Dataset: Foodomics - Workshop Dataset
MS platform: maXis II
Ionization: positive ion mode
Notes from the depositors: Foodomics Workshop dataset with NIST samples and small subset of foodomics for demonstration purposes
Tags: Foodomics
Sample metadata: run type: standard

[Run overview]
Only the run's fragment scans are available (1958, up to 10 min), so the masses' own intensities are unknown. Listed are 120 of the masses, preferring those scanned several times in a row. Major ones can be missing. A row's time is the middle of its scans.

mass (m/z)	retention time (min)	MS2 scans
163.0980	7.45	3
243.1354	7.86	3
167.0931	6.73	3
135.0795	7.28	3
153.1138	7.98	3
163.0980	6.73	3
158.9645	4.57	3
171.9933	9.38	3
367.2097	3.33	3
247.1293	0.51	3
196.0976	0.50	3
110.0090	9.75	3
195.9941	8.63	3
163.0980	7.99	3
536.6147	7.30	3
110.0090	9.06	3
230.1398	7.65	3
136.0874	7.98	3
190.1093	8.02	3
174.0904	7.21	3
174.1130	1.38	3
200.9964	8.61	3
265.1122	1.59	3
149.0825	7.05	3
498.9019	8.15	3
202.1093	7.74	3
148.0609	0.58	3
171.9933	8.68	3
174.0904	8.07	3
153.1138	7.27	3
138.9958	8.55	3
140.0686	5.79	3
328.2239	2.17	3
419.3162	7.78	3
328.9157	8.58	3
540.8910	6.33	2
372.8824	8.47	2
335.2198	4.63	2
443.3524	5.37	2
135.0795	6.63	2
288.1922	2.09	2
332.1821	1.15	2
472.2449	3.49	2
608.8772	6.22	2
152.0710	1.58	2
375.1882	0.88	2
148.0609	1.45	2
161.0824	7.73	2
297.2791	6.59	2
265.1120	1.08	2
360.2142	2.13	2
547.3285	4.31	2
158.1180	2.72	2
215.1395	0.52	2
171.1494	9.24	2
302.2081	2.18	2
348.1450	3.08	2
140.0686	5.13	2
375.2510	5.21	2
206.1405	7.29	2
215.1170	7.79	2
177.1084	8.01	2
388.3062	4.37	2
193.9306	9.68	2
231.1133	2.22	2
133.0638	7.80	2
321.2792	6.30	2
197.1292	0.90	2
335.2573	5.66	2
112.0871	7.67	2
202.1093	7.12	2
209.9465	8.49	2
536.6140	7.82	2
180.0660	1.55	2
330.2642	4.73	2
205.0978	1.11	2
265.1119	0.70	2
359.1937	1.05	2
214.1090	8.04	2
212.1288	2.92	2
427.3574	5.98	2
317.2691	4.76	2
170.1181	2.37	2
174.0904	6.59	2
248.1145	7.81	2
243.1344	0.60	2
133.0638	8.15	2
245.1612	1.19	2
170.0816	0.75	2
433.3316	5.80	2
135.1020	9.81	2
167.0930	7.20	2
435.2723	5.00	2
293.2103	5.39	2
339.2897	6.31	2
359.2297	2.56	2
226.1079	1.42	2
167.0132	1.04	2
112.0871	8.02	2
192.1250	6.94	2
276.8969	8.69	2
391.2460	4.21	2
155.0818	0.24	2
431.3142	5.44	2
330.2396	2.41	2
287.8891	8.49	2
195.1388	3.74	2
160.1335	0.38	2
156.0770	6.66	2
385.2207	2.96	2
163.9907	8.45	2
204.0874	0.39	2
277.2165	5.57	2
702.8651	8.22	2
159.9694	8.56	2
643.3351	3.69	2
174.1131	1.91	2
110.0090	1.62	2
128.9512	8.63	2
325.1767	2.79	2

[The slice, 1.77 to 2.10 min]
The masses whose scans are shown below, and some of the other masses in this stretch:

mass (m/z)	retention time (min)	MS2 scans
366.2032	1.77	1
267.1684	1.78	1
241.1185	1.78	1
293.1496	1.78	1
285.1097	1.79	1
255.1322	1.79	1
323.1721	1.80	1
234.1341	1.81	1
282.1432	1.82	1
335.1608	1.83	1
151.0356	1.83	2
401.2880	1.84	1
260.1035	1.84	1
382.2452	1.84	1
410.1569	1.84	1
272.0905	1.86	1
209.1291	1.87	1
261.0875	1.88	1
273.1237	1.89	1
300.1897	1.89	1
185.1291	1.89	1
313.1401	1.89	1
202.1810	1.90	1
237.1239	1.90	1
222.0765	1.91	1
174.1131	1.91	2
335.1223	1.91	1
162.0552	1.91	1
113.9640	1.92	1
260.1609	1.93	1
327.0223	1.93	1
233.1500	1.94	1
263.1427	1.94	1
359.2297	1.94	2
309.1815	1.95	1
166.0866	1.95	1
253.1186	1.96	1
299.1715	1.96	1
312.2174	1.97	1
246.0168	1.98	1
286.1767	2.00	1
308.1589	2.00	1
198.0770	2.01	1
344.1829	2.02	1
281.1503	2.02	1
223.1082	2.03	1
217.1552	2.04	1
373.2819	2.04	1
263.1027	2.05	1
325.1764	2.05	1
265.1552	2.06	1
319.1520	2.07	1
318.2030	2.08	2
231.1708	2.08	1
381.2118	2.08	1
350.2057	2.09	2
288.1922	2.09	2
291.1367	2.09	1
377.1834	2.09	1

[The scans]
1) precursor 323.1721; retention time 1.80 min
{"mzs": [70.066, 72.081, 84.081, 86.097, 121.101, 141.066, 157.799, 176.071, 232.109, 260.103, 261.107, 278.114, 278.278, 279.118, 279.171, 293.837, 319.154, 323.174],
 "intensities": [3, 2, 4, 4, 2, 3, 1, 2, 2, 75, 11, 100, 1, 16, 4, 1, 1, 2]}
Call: Neutral losses: C2H7N to 278.114. Formula candidates: C15H23N4O4+ 0.31. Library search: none.

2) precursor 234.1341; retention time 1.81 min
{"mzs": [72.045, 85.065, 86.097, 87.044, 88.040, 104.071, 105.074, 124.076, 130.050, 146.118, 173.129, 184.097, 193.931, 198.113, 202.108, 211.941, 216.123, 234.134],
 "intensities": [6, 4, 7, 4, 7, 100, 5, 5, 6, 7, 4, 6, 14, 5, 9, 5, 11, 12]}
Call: [M+H]+ of C10H19NO5; best candidate, uncertain: Methyl pantothenate, COC(=O)CCNC(=O)C(O)C(C)(C)CO. Confidence 0.54. Class: Carboxylic acids and derivatives.
Assigned peaks: 72.045: C3H6NO+; 85.065: C5H9O+; 86.097: C5H12N+; 88.040: C3H6NO2+; 104.071: C4H10NO2+; 124.076: C7H10NO+; 130.050: C5H8NO3+; 146.118: C7H16NO2+ loss of C3H4O3; 184.097: C9H14NO3+; 198.113: C10H16NO3+ loss of 2 H2O; 202.108: C9H16NO4+ loss of CH4O; 216.123: C10H18NO4+ loss of H2O; 234.134: C10H20NO5+ (precursor)
Possible structures for C10H19NO5 [M+H]+ (probability): Methyl pantothenate, COC(=O)CCNC(=O)C(O)C(C)(C)CO 0.54; none of these 0.46

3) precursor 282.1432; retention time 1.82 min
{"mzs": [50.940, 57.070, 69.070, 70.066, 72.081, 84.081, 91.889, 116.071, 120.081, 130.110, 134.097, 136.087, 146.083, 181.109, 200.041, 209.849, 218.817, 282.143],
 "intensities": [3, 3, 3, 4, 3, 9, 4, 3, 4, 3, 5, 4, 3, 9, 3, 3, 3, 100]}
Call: Fragments with one fitting formula: 116.071 C5H10NO2+, 84.081 C5H10N+, 72.081 C4H10N+, 70.066 C4H8N+, 69.070 C5H9+, 57.070 C4H9+. Formula: undetermined. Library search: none.

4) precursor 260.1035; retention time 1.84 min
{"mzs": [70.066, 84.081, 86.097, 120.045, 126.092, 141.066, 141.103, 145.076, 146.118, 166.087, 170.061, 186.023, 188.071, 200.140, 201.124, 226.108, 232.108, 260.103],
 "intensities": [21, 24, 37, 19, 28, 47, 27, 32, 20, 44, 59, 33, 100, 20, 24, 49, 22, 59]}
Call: Best ion formula, uncertain: C13H14N3O3+. Another ion of the same compound would help confirm this. Confidence 0.52.
Assigned peaks: 70.066: C4H8N+; 84.081: C5H10N+; 120.045: C7H6NO+; 141.066: C6H9N2O2+; 145.076: C9H9N2+; 166.087: C9H12NO2+ loss of C4H2N2O; 170.061: C11H8NO+ loss of C2H6N2O2; 188.071: C11H10NO2+ loss of C2H4N2O; 232.108: C12H14N3O2+ loss of CO; 260.103: C13H14N3O3+ (precursor)

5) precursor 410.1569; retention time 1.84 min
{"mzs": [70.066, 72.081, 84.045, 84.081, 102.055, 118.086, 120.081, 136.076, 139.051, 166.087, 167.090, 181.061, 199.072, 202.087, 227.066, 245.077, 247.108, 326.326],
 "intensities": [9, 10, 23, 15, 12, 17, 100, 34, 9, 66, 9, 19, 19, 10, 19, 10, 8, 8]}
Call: [M+H]+ of C18H23N3O8; probably Glu-Asp-Phe, NC(CCC(=O)O)C(=O)NC(CC(=O)O)C(=O)NC(Cc1ccccc1)C(=O)O or a near isomer. Confidence 0.71.
Assigned peaks: 70.066: C4H8N+; 72.081: C4H10N+; 84.045: C4H6NO+; 84.081: C5H10N+; 102.055: C4H8NO2+; 118.086: C5H12NO2+; 120.081: C8H10N+; 136.076: C8H10NO+; 139.051: C6H7N2O2+; 166.087: C9H12NO2+; 181.061: C8H9N2O3+; 199.072: C8H11N2O4+; 202.087: C12H12NO2+; 227.066: C9H11N2O5+; 245.077: C9H13N2O6+; 247.108: C13H15N2O3+

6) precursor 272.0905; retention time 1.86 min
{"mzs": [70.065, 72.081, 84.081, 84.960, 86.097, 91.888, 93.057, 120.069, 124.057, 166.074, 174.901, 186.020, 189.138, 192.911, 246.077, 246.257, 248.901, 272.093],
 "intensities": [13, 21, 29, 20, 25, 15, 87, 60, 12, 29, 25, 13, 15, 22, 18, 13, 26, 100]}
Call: Appears at about the same time as scan 2, and together they fit one molecule, C10H19NO5, as [M+H]+ there and [M+K]+ here. Going by this scan only: Fragments with one fitting formula: 86.097 C5H12N+, 84.081 C5H10N+, 72.081 C4H10N+, 70.065 C4H8N+. Formula: undetermined. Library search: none.

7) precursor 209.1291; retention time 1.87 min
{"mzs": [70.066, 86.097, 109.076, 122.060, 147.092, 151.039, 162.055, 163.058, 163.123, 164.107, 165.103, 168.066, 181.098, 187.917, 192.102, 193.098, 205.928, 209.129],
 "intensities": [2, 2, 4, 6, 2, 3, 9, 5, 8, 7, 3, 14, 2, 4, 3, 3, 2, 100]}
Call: Best ion formula, uncertain: C11H17N2O2+. Confidence 0.54.
Assigned peaks: 70.066: C4H8N+; 86.097: C5H12N+; 109.076: C6H9N2+; 122.060: C7H8NO+ loss of C4H9NO; 147.092: C9H11N2+ loss of C2H6O2; 163.123: C10H15N2+ loss of CH2O2; 164.107: C10H14NO+ loss of CH3NO; 165.103: C9H13N2O+ loss of C2H4O; 181.098: C9H13N2O2+ loss of C2H4; 192.102: C11H14NO2+ loss of NH3; 193.098: C10H13N2O2+ loss of CH4; 209.129: C11H17N2O2+ (precursor)

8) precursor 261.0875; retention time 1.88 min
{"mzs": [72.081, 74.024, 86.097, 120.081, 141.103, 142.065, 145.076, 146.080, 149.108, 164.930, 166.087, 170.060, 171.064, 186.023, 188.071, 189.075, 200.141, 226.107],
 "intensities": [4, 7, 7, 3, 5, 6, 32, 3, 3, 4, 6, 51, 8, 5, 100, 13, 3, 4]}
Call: [M+H]+ of C13H12N2O4; best candidate, uncertain: O=C(O)C1Cc2c([nH]c3ccccc23)C(C(=O)O)N1. Confidence 0.70.
Assigned peaks: 74.024: C2H4NO2+; 142.065: C10H8N+; 145.076: C9H9N2+; 170.060: C11H8NO+ loss of C2H5NO3; 188.071: C11H10NO2+ loss of C2H3NO2
Possible structures for C13H12N2O4 [M+H]+ (probability): O=C(O)C1Cc2c([nH]c3ccccc23)C(C(=O)O)N1 0.70; none of these 0.30

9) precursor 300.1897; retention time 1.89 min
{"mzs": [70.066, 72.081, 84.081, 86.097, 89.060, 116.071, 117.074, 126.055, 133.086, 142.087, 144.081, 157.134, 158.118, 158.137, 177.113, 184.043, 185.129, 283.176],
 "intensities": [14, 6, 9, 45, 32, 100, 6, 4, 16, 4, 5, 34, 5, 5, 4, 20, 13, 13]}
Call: Fragments with one fitting formula: 158.118 C8H16NO2+, 157.134 C8H17N2O+, 133.086 C6H13O3+, 116.071 C5H10NO2+, 89.060 C4H9O2+, 86.097 C5H12N+, 84.081 C5H10N+, 72.081 C4H10N+, 70.066 C4H8N+. Formula: undetermined. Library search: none.

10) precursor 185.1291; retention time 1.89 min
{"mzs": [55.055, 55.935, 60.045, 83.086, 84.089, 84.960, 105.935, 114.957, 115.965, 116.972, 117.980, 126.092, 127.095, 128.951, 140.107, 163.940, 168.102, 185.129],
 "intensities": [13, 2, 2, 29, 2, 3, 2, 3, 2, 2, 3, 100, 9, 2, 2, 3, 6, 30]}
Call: C9H17N2O2+; most likely C9H16N2O2 as [M+H]+. No structure assigned. Confidence 0.77.
Assigned peaks: 55.055: C4H7+; 83.086: C6H11+; 126.092: C7H12NO+ loss of C2H5NO; 168.102: C9H14NO2+ loss of NH3; 185.129: C9H17N2O2+ (precursor)

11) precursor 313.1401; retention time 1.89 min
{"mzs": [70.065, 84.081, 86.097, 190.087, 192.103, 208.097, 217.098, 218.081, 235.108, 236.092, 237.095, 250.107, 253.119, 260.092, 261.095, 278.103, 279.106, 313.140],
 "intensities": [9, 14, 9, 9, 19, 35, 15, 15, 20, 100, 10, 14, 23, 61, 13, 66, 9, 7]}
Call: C14H21N2O6+; most likely C14H20N2O6 as [M+H]+. No structure assigned. Confidence 0.83.
Assigned peaks: 70.065: C4H8N+; 84.081: C5H10N+; 86.097: C5H12N+; 190.087: C11H12NO2+; 192.103: C11H14NO2+; 208.097: C11H14NO3+; 217.098: C12H13N2O2+; 218.081: C12H12NO3+; 235.108: C12H15N2O3+ loss of C2H6O3; 236.092: C12H14NO4+ loss of C2H7NO2; 250.107: C13H16NO4+ loss of CH5NO2; 253.119: C12H17N2O4+ loss of C2H4O2; 260.092: C14H14NO4+ loss of 2 H2O + NH3; 278.103: C14H16NO5+ loss of H2O + NH3; 313.140: C14H21N2O6+ (precursor)

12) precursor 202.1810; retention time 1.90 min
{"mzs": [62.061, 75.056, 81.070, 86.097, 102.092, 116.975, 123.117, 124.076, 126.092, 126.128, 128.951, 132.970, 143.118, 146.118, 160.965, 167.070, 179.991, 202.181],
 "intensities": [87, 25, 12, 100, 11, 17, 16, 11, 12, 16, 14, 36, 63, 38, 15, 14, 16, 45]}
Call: C11H24NO2+; most likely C11H23NO2 as [M+H]+. No structure assigned. Confidence 0.76.
Assigned peaks: 62.061: C2H8NO+; 81.070: C6H9+; 86.097: C5H12N+; 102.092: C5H12NO+; 123.117: C9H15+; 126.128: C8H16N+ loss of C3H8O2; 146.118: C7H16NO2+ loss of C4H8; 202.181: C11H24NO2+ (precursor)
Possible structures for C11H23NO2 [M+H]+ (probability): 4-Hydroxy-1-(2-hydroxyethyl)-2,2,6,6-tetramethylpiperidine, CC1(C)CC(O)CC(C)(C)N1CCO 0.10; N-(2-hydroxyethyl)nonanamide, CCCCCCCCC(=O)NCCO 0.06; none of these 0.84

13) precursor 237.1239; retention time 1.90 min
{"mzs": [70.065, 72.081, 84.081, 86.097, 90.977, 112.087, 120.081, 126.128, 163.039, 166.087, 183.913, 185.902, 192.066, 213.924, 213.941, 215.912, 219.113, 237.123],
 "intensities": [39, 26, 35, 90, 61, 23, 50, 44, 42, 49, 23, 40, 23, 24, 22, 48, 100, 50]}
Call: Best ion formula, uncertain: C12H17N2O3+. Confidence 0.88.
Assigned peaks: 70.065: C4H8N+; 72.081: C4H10N+; 84.081: C5H10N+; 86.097: C5H12N+; 120.081: C8H10N+; 163.039: C9H7O3+ loss of C3H10N2; 166.087: C9H12NO2+ loss of C3H5NO; 192.066: C10H10NO3+ loss of C2H7N; 219.113: C12H15N2O2+ loss of H2O; 237.123: C12H17N2O3+ (precursor)

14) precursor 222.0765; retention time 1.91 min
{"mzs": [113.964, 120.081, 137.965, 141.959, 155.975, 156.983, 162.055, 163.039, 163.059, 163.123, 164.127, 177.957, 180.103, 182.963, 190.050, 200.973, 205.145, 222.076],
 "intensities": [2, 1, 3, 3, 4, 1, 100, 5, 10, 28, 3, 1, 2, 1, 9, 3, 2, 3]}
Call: C11H12NO4+; most likely C11H11NO4 as [M+H]+. No structure assigned. Confidence 0.76.
Assigned peaks: 162.055: C9H8NO2+ loss of C2H4O2; 163.039: C9H7O3+ loss of C2H5NO; 190.050: C10H8NO3+ loss of CH4O; 222.076: C11H12NO4+ (precursor)

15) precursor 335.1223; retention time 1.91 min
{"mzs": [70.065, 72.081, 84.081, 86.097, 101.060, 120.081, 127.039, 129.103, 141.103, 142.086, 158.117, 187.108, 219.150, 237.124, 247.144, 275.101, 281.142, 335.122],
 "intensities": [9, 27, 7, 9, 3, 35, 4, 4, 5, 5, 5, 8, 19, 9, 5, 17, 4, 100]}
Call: Elutes with scan 11, and the two masses fit one molecule, C14H20N2O6, as [M+H]+ there and [M+Na]+ here. That would make the ion C14H20N2NaO6+.
Assigned peaks: 70.065: C4H8N+; 72.081: C4H10N+; 84.081: C5H10N+; 86.097: C5H12N+; 101.060: C5H9O2+; 120.081: C8H10N+; 127.039: C6H7O3+; 129.103: C6H13N2O+; 141.103: C7H13N2O+; 142.086: C7H12NO2+; 158.117: C8H16NO2+; 187.108: C8H15N2O3+; 237.124: C12H17N2O3+ loss of C2H3NaO3; 275.101: C12H16N2NaO4+ loss of C2H4O2; 335.122: C14H20N2NaO6+ (precursor)

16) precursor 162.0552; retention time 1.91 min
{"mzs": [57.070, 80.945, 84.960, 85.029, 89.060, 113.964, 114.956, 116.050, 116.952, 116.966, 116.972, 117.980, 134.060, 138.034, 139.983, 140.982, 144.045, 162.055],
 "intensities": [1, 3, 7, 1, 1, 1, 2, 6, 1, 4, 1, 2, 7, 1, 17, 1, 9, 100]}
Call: C9H8NO2+; most likely C9H7NO2 as [M+H]+. No structure assigned.

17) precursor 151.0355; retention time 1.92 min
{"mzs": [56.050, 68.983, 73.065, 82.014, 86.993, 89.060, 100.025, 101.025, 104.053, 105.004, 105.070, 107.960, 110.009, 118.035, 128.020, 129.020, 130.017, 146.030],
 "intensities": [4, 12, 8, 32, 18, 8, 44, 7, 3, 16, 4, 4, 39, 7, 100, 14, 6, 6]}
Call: Likely magnesium adduct ion: MgC5H7N2O2+. Confidence 0.79.

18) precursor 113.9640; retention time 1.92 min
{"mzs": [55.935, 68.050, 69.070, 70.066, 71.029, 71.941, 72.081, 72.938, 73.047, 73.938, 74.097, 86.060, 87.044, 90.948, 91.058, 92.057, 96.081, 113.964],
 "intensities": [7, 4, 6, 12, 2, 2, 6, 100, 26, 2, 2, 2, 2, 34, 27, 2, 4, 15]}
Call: Likely iron adduct ion: FeC2H4NO+. Confidence 0.97.

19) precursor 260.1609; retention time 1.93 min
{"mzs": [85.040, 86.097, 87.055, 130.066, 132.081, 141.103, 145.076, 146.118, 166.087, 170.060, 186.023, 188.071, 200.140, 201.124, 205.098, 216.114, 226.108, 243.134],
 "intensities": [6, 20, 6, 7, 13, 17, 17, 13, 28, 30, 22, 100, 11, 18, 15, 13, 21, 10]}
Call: Best ion formula, uncertain: C11H22N3O4+. Much of the strong signal is not assigned to this ion.

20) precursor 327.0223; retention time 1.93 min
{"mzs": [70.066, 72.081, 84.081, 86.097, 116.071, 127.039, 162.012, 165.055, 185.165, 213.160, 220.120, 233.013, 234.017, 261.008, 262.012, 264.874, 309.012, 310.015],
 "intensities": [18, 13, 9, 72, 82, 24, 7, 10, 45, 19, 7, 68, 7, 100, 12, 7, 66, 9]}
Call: Likely Hirudonucleodisulfide b, CSc1c(C(O)CO)sc2nc3[nH]c(=O)[nH]c(=O)c3nc12 (C11H10N4O4S2, [M+H]+).

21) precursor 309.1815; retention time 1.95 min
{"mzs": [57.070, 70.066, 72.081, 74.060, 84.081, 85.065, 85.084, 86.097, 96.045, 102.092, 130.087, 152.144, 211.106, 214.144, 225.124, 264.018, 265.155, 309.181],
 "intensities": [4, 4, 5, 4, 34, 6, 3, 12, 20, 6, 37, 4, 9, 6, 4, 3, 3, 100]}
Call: Best ion formula, uncertain: C16H25N2O4+. Confidence 0.64.
Assigned peaks: 57.070: C4H9+; 70.066: C4H8N+; 72.081: C4H10N+; 74.060: C3H8NO+; 84.081: C5H10N+; 85.065: C5H9O+; 86.097: C5H12N+; 96.045: C5H6NO+; 102.092: C5H12NO+; 130.087: C6H12NO2+; 152.144: C10H18N+; 214.144: C11H20NO3+ loss of C5H5NO; 225.124: C11H17N2O3+ loss of C5H8O; 265.155: C14H21N2O3+ loss of C2H4O; 309.181: C16H25N2O4+ (precursor)

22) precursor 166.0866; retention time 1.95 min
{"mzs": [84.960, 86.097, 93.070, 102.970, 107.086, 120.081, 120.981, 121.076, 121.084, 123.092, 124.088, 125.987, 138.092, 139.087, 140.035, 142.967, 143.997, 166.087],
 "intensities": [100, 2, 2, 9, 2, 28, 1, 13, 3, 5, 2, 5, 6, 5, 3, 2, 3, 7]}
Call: The ion is C9H12NO2+. May be an in-source fragment. Much of the strong signal is not assigned to this ion.

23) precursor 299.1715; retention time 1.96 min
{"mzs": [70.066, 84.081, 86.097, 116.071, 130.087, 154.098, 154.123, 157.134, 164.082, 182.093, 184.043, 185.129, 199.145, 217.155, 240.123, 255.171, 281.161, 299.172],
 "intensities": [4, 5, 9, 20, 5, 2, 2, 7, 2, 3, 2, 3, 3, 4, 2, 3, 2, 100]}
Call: Neutral losses: H2O to 281.161. Formula candidates: C13H23N4O4+ 0.87. If right, neutral C13H22N4O4, [M+H]+. Assuming C13H23N4O4+: assigned ions: 281.161 C13H21N4O3+, 240.123 C12H18NO4+, 217.155 C10H21N2O3+, 199.145 C10H19N2O2+, 185.129 C9H17N2O2+, 182.093 C8H12N3O2+, 164.082 C8H10N3O+, 157.134 C8H17N2O+, 154.123 C9H16NO+, 154.098 C7H12N3O+, 130.087 C6H12NO2+, 116.071 C5H10NO2+, 86.097 C5H12N+, 84.081 C5H10N+, 70.066 C4H8N+. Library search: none.

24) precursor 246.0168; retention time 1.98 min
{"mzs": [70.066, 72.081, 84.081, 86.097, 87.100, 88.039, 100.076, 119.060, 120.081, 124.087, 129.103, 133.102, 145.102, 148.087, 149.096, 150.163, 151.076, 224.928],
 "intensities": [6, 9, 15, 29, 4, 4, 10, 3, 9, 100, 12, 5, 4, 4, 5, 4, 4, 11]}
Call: Fragments with one fitting formula: 70.066 C4H8N+. Formula: undetermined. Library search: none.

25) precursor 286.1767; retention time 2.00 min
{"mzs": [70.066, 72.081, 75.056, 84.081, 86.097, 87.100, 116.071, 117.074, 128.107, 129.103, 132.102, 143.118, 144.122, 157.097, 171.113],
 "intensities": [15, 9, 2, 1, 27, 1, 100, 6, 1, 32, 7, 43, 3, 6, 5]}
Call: [M+H]+ of C13H23N3O4; a weak lead is Gly-Ile-Pro, CCC(C)C(NC(=O)CN)C(=O)N1CCCC1C(=O)O or something close to it. Confidence 0.51.
Assigned peaks: 70.066: C4H8N+; 72.081: C4H10N+; 86.097: C5H12N+; 116.071: C5H10NO2+; 129.103: C6H13N2O+; 132.102: C6H14NO2+; 143.118: C7H15N2O+; 157.097: C7H13N2O2+; 171.113: C8H15N2O2+

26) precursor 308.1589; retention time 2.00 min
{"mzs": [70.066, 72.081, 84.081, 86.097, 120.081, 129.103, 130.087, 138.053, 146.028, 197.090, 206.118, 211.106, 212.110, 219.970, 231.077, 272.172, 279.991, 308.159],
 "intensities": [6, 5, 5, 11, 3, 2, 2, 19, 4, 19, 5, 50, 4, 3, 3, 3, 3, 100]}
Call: Comes out with scan 25, and together they fit one molecule, C13H23N3O4, as [M+H]+ there and [M+Na]+ here. The ion is then C13H23N3NaO4+.
Assigned peaks: 70.066: C4H8N+; 72.081: C4H10N+; 84.081: C5H10N+; 86.097: C5H12N+; 120.081: C8H10N+; 129.103: C6H13N2O+; 130.087: C6H12NO2+; 138.053: C5H9NNaO2+; 197.090: C7H14N2NaO3+; 206.118: C12H16NO2+; 211.106: C8H16N2NaO3+ loss of C5H7NO; 308.159: C13H23N3NaO4+ (precursor)

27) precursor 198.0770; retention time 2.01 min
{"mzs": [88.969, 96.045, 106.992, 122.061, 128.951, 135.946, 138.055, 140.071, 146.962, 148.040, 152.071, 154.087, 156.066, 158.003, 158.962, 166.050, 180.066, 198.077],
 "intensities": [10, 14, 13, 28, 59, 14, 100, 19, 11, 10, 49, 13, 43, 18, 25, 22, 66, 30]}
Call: Neutral losses: H2O to 180.066, C2H2O to 156.066, CH2O2 to 152.071, C2H4O2 to 138.055. Fragments with one fitting formula: 156.066 C7H10NO3+, 154.087 C8H12NO2+, 152.071 C8H10NO2+, 140.071 C7H10NO2+, 138.055 C7H8NO2+, 122.061 C7H8NO+, 96.045 C5H6NO+. Formula: undetermined. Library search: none.

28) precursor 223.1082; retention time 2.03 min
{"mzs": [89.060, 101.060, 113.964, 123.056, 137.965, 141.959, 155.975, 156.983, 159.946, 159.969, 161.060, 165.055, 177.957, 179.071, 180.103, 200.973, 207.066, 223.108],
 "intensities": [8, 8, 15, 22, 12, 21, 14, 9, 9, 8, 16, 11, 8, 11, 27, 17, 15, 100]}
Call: C11H15N2O3+; most likely C11H15N2O3 as [M]+. No structure assigned. Confidence 0.85.
Assigned peaks: 101.060: C5H9O2+; 123.056: C6H7N2O+; 161.060: C10H9O2+ loss of CH6N2O; 165.055: C9H9O3+ loss of C2H6N2; 179.071: C10H11O3+ loss of CH4N2; 180.103: C10H14NO2+ loss of HNCO; 223.108: C11H15N2O3+ (precursor)
Possible structures for C11H15N2O3 [M]+ (probability): 5-(3-carbamoylpyridin-1-ium-1-yl)pentanoic acid, NC(=O)c1ccc[n+](CCCCC(=O)O)c1 0.51; 5-(4-carbamoylpyridin-1-ium-1-yl)pentanoic acid, NC(=O)c1cc[n+](CCCCC(=O)O)cc1 0.06; none of these 0.43

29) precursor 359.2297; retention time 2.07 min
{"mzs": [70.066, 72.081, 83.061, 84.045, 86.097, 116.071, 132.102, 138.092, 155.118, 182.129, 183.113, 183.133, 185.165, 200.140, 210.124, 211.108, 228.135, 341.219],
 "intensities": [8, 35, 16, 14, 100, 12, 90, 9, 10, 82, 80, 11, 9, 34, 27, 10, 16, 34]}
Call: [M+H]+ of C16H30N4O5; a weak lead is Gln-Val-Leu, CC(C)CC(NC(=O)C(NC(=O)C(N)CCC(N)=O)C(C)C)C(=O)O or something close to it. Confidence 0.52.
Assigned peaks: 70.066: C4H8N+; 72.081: C4H10N+; 83.061: C4H7N2+; 84.045: C4H6NO+; 86.097: C5H12N+; 116.071: C5H10NO2+; 132.102: C6H14NO2+; 138.092: C8H12NO+; 155.118: C8H15N2O+; 182.129: C9H16N3O+; 183.113: C9H15N2O2+; 185.165: C10H21N2O+; 200.140: C9H18N3O2+; 210.124: C10H16N3O2+; 211.108: C10H15N2O3+; 228.135: C10H18N3O3+; 341.219: C16H29N4O4+ loss of H2O
Possible structures for C16H30N4O5 [M+H]+ (probability): Gln-Val-Leu, CC(C)CC(NC(=O)C(NC(=O)C(N)CCC(N)=O)C(C)C)C(=O)O 0.33; Gln-Val-Ile, CCC(C)C(NC(=O)C(NC(=O)C(N)CCC(N)=O)C(C)C)C(=O)O 0.12; none of these 0.55

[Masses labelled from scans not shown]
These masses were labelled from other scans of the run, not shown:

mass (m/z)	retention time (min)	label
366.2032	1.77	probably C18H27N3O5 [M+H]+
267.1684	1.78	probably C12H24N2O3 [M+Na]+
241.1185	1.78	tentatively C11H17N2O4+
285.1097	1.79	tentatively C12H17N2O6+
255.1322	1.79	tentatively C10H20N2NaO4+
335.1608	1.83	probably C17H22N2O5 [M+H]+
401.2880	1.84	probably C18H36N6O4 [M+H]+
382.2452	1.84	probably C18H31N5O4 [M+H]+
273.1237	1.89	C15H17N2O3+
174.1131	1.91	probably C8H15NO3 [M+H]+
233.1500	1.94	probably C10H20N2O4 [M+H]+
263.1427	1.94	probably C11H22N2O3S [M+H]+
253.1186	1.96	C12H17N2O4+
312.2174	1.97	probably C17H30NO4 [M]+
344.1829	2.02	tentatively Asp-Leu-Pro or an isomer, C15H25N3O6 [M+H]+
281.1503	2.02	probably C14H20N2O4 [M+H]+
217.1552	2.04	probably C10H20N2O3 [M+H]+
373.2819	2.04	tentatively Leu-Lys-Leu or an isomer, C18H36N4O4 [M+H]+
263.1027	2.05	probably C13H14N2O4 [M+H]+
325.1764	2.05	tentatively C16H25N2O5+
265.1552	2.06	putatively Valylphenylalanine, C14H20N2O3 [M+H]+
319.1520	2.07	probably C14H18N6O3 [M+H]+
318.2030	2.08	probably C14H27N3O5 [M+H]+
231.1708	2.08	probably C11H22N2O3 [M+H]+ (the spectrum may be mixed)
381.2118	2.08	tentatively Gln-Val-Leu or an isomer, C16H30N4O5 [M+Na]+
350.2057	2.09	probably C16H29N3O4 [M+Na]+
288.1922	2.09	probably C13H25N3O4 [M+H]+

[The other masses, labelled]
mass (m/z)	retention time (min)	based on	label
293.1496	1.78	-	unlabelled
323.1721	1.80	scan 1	unlabelled
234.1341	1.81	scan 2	tentatively Methyl pantothenate, C10H19NO5 [M+H]+
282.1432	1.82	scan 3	unlabelled
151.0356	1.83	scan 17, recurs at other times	probably a magnesium adduct ion (perhaps background, or a peak's tail)
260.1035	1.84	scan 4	tentatively C13H14N3O3+
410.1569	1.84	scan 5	likely Glu-Asp-Phe or an isomer, C18H23N3O8 [M+H]+
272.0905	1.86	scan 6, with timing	probably [M+K]+ of the molecule that gives 234.1341 (tentatively Methyl pantothenate)
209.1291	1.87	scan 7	tentatively C11H17N2O2+
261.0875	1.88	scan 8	tentatively O=C(O)C1Cc2c([nH]c3ccccc23)C(C(=O)O)N1, C13H12N2O4 [M+H]+
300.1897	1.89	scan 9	unlabelled
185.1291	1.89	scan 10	probably C9H16N2O2 [M+H]+
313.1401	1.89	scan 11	probably C14H20N2O6 [M+H]+
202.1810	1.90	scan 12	probably C11H23NO2 [M+H]+
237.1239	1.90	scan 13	tentatively C12H17N2O3+
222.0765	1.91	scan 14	probably C11H11NO4 [M+H]+
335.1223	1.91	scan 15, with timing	probably [M+Na]+ of the molecule that gives 313.1401 (C14H20N2O6)
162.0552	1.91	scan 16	probably C9H7NO2 [M+H]+
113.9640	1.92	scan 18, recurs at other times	probably an iron adduct ion (perhaps background, or a peak's tail)
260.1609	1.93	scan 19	tentatively C11H22N3O4+ (the spectrum may be mixed)
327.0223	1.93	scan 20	likely Hirudonucleodisulfide b, C11H10N4O4S2 [M+H]+
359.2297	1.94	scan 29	tentatively Gln-Val-Leu or an isomer, C16H30N4O5 [M+H]+
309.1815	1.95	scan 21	tentatively C16H25N2O4+
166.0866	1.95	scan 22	probably C9H12NO2+ (the spectrum may be mixed)
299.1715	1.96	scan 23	unlabelled
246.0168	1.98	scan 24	unlabelled
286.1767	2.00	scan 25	tentatively Gly-Ile-Pro or an isomer, C13H23N3O4 [M+H]+
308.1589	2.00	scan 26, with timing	probably [M+Na]+ of the molecule that gives 286.1767 (tentatively Gly-Ile-Pro or an isomer)
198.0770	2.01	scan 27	unlabelled
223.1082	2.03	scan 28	probably C11H15N2O3 [M]+
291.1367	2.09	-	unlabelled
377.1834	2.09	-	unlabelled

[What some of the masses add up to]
- At 1.81 min, 2 masses probably come from one molecule, tentatively Methyl pantothenate (C10H19NO5): 234.1341 [M+H]+ and 272.0905 [M+K]+.
- At 1.89 min, 2 masses probably come from one molecule, C14H20N2O6: 313.1401 [M+H]+ and 335.1223 [M+Na]+.
- At 2.00 min, 2 masses probably come from one molecule, tentatively Gly-Ile-Pro or an isomer (C13H23N3O4): 286.1767 [M+H]+ and 308.1589 [M+Na]+.